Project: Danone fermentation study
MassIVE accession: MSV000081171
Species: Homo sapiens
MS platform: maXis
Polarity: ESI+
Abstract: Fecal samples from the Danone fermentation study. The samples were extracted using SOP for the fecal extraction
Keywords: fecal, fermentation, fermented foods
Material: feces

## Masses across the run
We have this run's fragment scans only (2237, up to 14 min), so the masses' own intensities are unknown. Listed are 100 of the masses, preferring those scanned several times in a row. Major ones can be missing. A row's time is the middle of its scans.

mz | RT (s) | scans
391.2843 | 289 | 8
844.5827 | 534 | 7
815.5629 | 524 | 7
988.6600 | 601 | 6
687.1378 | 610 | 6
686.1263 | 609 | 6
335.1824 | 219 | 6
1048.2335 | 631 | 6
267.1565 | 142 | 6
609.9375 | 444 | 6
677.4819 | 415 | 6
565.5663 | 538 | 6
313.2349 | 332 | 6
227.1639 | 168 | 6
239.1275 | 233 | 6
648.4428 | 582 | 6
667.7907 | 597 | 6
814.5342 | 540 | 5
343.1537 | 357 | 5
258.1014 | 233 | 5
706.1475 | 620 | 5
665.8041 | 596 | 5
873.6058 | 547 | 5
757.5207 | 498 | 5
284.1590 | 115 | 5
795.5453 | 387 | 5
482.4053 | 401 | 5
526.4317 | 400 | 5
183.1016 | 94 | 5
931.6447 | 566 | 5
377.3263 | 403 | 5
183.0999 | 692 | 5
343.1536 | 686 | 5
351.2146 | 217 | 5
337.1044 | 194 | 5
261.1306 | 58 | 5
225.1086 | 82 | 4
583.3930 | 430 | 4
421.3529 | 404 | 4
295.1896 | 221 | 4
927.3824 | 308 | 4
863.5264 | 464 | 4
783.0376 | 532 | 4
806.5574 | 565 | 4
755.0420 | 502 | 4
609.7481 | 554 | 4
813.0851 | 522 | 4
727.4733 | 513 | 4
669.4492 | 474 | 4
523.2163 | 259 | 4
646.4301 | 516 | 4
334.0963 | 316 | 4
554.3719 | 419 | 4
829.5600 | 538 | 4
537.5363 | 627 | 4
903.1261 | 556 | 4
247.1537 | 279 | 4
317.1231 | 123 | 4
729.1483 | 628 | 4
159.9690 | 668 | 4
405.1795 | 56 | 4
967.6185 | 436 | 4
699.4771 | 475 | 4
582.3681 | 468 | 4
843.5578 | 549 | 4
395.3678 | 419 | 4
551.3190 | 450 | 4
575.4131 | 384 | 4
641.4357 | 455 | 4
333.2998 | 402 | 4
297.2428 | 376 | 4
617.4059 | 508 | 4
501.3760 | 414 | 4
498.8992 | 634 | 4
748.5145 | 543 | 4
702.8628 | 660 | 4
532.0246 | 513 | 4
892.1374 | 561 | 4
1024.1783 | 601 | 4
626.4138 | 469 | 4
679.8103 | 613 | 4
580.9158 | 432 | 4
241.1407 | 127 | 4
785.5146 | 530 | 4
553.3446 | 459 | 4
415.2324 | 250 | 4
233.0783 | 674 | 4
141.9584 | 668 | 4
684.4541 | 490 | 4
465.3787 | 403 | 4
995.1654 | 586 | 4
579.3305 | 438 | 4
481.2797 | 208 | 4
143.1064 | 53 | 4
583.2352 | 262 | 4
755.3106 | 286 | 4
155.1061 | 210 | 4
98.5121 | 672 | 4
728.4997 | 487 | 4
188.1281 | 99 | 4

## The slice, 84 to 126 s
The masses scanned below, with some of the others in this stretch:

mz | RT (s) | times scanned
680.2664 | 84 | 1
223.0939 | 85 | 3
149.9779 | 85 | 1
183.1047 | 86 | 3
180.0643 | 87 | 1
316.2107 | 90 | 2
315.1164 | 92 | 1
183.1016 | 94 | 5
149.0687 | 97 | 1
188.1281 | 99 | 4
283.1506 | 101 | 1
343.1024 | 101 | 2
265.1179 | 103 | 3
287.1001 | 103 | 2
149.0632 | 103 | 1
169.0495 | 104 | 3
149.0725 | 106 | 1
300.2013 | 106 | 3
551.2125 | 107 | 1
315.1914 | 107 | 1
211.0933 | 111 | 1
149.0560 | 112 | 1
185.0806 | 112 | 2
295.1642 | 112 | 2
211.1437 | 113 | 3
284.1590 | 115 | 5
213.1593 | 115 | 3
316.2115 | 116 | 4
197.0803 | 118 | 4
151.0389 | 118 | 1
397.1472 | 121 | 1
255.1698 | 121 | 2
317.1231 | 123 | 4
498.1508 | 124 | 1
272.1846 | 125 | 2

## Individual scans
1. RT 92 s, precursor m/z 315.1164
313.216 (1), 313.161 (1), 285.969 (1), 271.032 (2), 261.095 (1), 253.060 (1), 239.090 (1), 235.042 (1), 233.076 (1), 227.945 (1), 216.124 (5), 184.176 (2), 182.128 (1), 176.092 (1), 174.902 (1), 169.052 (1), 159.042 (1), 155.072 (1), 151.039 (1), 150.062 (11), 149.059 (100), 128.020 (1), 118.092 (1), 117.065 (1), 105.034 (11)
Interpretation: Candidate ion formulas, none certain: C11H20N2NaO7+ 0.11. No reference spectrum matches.

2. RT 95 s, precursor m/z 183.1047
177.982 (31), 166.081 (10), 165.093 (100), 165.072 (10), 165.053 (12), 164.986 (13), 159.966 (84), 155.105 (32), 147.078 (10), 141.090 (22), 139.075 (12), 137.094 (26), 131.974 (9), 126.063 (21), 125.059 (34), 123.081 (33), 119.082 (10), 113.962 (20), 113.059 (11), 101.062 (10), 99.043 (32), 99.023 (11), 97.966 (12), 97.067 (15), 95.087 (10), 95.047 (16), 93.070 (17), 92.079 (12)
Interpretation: Reads as inorganic or metal-containing ion. A better scan would help confirm this. Estimated probability 0.74.

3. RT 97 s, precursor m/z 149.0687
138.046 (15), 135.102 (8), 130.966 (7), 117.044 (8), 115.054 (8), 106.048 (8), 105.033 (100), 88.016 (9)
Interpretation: Fragments with one fitting formula: 117.044 C7H5N2+. No formula scored well. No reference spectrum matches.

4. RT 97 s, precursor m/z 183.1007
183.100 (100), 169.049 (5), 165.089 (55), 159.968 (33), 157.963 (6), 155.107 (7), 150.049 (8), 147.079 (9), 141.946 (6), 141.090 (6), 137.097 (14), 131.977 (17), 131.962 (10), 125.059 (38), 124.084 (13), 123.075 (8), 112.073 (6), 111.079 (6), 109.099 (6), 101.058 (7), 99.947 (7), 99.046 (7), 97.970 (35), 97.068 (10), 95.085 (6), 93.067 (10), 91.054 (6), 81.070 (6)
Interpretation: Ion formula C10H15O3+; adduct and structure open. A better scan would help confirm this.

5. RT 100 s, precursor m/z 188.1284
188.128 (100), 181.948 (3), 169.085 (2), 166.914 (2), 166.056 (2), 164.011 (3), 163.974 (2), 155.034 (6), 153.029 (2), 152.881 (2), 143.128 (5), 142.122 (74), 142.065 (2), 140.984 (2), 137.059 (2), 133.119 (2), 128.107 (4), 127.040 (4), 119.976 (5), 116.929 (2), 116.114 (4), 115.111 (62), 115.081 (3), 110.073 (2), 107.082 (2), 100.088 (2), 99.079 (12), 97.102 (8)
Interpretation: C9H18NO3+; most likely C9H17NO3 as [M+H]+. No structure assigned. A better scan would help confirm this. Estimated probability 0.91.
Peak assignments:
115.111 C7H15O+ loss of C2H3NO2
128.107 C7H14NO+ loss of C2H4O2
142.122 C8H16NO+ loss of CH2O2
188.128 precursor

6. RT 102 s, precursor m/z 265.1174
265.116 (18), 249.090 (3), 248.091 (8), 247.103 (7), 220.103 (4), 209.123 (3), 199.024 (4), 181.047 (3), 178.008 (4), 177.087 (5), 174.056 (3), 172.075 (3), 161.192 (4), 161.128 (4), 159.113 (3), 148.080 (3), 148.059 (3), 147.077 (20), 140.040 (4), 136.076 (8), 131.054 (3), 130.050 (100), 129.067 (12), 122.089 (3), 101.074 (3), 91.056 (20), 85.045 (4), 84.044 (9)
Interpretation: Tentatively Phenylacetylglutamine, NC(=O)CCC(NC(=O)Cc1ccccc1)C(=O)O (C13H16N2O4, [M+H]+). A better scan would help confirm this. Estimated probability 0.52.
Candidates for C13H16N2O4 [M+H]+, with the chance of each:
0.52 Phenylacetylglutamine, NC(=O)CCC(NC(=O)Cc1ccccc1)C(=O)O
0.48 something else
Peak assignments:
84.044 C4H6NO+ loss of C9H11NO3
130.050 C5H8NO3+ loss of C8H9NO
136.076 C8H10NO+ loss of C5H7NO3
177.087 C6H13N2O4+ loss of C7H4
248.091 C13H14NO4+ loss of NH3
265.116 precursor

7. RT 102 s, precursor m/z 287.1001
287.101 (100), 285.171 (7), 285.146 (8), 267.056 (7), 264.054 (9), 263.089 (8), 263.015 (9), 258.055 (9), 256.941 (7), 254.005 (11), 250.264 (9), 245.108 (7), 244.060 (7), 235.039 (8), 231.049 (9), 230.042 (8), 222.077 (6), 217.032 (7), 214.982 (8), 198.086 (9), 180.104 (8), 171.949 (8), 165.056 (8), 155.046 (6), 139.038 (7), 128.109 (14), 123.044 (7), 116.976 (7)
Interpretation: Appears at about the same time as scan 6, and the two masses fit one molecule, C13H16N2O4, as [M+H]+ there and [M+Na]+ here. The ion is then C13H16N2NaO4+.

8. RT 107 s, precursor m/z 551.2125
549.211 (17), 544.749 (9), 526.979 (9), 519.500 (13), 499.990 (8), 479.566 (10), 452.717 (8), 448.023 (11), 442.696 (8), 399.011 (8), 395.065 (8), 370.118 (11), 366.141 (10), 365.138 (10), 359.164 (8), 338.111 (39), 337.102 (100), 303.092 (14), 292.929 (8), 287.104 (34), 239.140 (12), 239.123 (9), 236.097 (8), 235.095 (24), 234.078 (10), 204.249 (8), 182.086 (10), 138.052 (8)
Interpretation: Comes out with scan 6, and the two masses fit one molecule, C13H16N2O4, as [M+H]+ there and [2M+Na]+ here. So this ion is probably C26H32N4NaO8+.
Peak assignments:
138.052 C5H9NNaO2+
239.123 C8H19N2O6+
239.140 C15H20NaO+
287.104 C18H16NaO2+
338.111 C16H17N3NaO4+
359.164 C24H23O3+ loss of C2H9N4NaO5
366.141 C18H21N3NaO4+ loss of C8H11NO4

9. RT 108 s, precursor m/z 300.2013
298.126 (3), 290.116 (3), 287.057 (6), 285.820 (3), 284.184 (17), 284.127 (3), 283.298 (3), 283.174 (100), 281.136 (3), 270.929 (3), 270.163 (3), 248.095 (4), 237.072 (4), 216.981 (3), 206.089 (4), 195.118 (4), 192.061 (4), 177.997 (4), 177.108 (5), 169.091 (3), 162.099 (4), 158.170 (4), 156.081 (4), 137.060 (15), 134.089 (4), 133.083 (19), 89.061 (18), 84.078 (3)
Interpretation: Tentatively Hexaethylene glycol, OCCOCCOCCOCCOCCOCCO (C12H26O7, [M+NH4]+). A better scan would help confirm this. Estimated probability 0.54.
Candidates for C12H26O7 [M+NH4]+, with the chance of each:
0.54 Hexaethylene glycol, OCCOCCOCCOCCOCCOCCO
0.46 something else
Peak assignments:
137.060 C8H9O2+
283.174 C12H27O7+ loss of NH3

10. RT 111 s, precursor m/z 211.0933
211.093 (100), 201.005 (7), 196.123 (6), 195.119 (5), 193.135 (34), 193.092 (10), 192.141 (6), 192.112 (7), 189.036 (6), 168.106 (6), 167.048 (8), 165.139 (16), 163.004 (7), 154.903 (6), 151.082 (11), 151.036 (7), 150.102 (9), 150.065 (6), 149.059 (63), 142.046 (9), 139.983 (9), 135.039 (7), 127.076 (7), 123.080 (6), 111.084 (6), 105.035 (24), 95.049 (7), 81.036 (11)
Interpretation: Tentative composition C9H16NaO4+. A better scan would help confirm this.

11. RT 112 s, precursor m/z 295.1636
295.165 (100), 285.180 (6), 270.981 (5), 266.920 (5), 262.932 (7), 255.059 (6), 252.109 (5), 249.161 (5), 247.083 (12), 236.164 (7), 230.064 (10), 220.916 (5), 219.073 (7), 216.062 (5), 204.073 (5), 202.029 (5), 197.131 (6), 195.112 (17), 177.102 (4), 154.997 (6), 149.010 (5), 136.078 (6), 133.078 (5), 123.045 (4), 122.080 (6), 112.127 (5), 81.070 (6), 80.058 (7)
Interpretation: Ion formula C15H23N2O4+; adduct and structure open. A better scan would help confirm this.

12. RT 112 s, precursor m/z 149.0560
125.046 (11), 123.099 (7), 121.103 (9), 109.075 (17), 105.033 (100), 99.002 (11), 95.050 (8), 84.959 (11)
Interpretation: Fragments with one fitting formula: 95.050 C6H7O+. No formula scored well. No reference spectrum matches.

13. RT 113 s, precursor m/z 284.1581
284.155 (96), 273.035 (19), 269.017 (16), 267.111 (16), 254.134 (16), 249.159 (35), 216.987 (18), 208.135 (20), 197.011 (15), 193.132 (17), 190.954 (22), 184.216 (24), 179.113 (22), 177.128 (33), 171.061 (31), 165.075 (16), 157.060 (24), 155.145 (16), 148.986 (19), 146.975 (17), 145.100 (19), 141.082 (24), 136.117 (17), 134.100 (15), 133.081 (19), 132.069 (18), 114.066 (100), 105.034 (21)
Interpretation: Fragments with one fitting formula: 157.060 C6H9N2O3+. No formula scored well. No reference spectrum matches.

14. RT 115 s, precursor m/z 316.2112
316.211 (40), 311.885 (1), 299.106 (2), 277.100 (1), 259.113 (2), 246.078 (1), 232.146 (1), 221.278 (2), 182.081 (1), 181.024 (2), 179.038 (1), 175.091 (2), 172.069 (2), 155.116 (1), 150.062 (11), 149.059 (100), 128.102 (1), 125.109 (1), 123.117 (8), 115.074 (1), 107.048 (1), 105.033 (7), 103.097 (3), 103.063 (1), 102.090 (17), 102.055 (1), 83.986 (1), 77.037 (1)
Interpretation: C16H30NO5+; most likely C16H29NO5 as [M+H]+. No structure assigned. A better scan would help confirm this. Estimated probability 0.81.
Candidates for C16H29NO5 [M+H]+, with the chance of each:
0.15 COC(=O)CCC(=O)OCCN1C(C)(C)CC(O)CC1(C)C
0.04 COC(=O)CCC(=O)OC1CC(C)(C)N(CCO)C(C)(C)C1 (in silico)
0.81 something else
Peak assignments:
102.090 C5H12NO+
105.033 C7H5O+
123.117 C9H15+ loss of C7H15NO5
149.059 C9H9O2+
316.211 precursor

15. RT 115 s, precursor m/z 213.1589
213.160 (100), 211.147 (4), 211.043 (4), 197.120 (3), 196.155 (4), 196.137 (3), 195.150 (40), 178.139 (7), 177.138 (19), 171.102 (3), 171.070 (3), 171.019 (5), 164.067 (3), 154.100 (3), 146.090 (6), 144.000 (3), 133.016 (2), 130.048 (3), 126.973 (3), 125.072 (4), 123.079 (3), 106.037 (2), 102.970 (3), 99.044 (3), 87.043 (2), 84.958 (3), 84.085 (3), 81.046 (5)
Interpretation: Tentative composition C11H21N2O2+. Estimated probability 0.59.
Peak assignments:
99.044 C5H7O2+ loss of C6H14N2
177.138 C11H17N2+ loss of 2 H2O
195.150 C11H19N2O+ loss of H2O
213.160 precursor

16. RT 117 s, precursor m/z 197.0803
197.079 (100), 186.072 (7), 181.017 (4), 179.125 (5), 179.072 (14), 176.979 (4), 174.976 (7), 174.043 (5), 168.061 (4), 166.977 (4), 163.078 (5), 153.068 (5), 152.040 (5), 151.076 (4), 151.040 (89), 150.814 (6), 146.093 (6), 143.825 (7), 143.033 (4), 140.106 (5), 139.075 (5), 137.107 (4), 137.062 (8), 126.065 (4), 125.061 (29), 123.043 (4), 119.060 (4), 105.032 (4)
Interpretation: C10H13O4+; most likely C10H12O4 as [M+H]+. No structure assigned.

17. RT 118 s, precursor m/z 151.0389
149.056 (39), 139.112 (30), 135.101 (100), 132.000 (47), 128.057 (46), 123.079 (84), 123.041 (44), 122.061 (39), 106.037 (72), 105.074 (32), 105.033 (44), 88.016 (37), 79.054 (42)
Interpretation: C8H7O3+; most likely C8H6O3 as [M+H]+. No structure assigned.

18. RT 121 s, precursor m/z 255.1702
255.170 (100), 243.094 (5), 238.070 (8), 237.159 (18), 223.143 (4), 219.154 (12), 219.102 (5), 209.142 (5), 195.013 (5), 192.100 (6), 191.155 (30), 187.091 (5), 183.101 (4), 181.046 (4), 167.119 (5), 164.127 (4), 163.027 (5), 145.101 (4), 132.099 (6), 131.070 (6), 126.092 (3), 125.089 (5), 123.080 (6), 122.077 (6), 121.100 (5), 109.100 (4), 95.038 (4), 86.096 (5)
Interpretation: Tentative composition C13H23N2O3+. Estimated probability 0.66.
Peak assignments:
86.096 C5H12N+ loss of C8H11NO3
109.100 C8H13+ loss of C5H10N2O3
121.100 C9H13+ loss of C4H10N2O3
123.080 C8H11O+ loss of C5H12N2O2
126.092 C7H12NO+ loss of C6H11NO2
131.070 C6H11O3+ loss of C7H12N2
145.101 C11H13+
164.127 C7H18NO3+ loss of C6H5N
183.101 C10H15O3+ loss of C3H8N2
191.155 C12H19N2+ loss of CH2O2 + H2O
223.143 C12H19N2O2+ loss of CH4O
237.159 C13H21N2O2+ loss of H2O
255.170 precursor

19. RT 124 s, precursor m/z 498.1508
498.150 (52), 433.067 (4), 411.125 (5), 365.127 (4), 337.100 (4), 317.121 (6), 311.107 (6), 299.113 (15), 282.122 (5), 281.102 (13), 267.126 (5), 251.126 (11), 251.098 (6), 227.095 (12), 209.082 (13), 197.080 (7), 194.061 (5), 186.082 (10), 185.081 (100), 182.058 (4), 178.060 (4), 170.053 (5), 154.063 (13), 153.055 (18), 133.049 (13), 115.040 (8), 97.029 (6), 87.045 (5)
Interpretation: Fragments with one fitting formula: 153.055 C8H9O3+, 87.045 C4H7O2+. No formula scored well. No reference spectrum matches.

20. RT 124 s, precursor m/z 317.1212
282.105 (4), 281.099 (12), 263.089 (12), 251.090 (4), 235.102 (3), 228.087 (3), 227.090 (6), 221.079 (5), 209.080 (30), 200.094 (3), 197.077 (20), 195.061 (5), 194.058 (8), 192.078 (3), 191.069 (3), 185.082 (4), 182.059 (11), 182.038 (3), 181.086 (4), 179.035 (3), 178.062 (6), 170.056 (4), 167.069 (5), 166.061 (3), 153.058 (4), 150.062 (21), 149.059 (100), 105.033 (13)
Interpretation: C14H21O8+; most likely C14H20O8 as [M+H]+. No structure assigned. A better scan would help confirm this. Estimated probability 0.74.
Peak assignments:
105.033 C7H5O+
149.059 C9H9O2+ loss of C5H12O6
167.069 C9H11O3+ loss of C5H10O5
181.086 C10H13O3+ loss of C4H8O5
209.080 C11H13O4+ loss of C3H8O4
227.090 C11H15O5+ loss of C3H6O3

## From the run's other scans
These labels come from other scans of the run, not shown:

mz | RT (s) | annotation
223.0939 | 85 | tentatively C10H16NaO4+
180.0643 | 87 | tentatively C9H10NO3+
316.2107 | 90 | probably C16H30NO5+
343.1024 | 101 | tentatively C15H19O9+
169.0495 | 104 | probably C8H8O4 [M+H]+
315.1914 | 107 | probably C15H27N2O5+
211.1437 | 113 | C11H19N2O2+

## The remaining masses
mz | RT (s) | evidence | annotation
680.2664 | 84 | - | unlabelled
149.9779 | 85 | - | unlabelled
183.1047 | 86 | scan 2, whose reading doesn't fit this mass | unlabelled
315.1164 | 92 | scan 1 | unlabelled
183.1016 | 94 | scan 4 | probably C10H15O3+
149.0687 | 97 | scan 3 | unlabelled
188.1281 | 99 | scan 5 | probably C9H17NO3 [M+H]+
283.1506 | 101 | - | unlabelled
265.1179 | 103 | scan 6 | tentatively Phenylacetylglutamine, C13H16N2O4 [M+H]+
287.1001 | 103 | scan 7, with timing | probably [M+Na]+ of the molecule that gives 265.1179 (tentatively Phenylacetylglutamine)
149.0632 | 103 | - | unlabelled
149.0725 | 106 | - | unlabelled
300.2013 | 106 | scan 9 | tentatively Hexaethylene glycol, C12H26O7 [M+NH4]+, usually a lab contaminant
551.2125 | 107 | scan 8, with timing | probably [2M+Na]+ of the molecule that gives 265.1179 (tentatively Phenylacetylglutamine)
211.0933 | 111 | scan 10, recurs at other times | tentatively C9H16NaO4+ (perhaps background, or a peak's tail)
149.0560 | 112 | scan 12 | unlabelled
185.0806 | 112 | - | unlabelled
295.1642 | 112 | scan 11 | probably C15H23N2O4+
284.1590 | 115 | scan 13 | unlabelled
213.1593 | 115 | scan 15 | tentatively C11H21N2O2+
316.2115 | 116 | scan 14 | probably C16H29NO5 [M+H]+
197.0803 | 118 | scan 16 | probably C10H12O4 [M+H]+
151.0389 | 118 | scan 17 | probably C8H6O3 [M+H]+
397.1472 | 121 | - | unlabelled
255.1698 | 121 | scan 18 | tentatively C13H23N2O3+
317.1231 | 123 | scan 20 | probably C14H20O8 [M+H]+
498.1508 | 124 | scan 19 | unlabelled
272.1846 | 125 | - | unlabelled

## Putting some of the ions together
- At 103 s, 3 masses probably come from one molecule, tentatively Phenylacetylglutamine (C13H16N2O4): 265.1179 [M+H]+, 287.1001 [M+Na]+ and 551.2125 [2M+Na]+.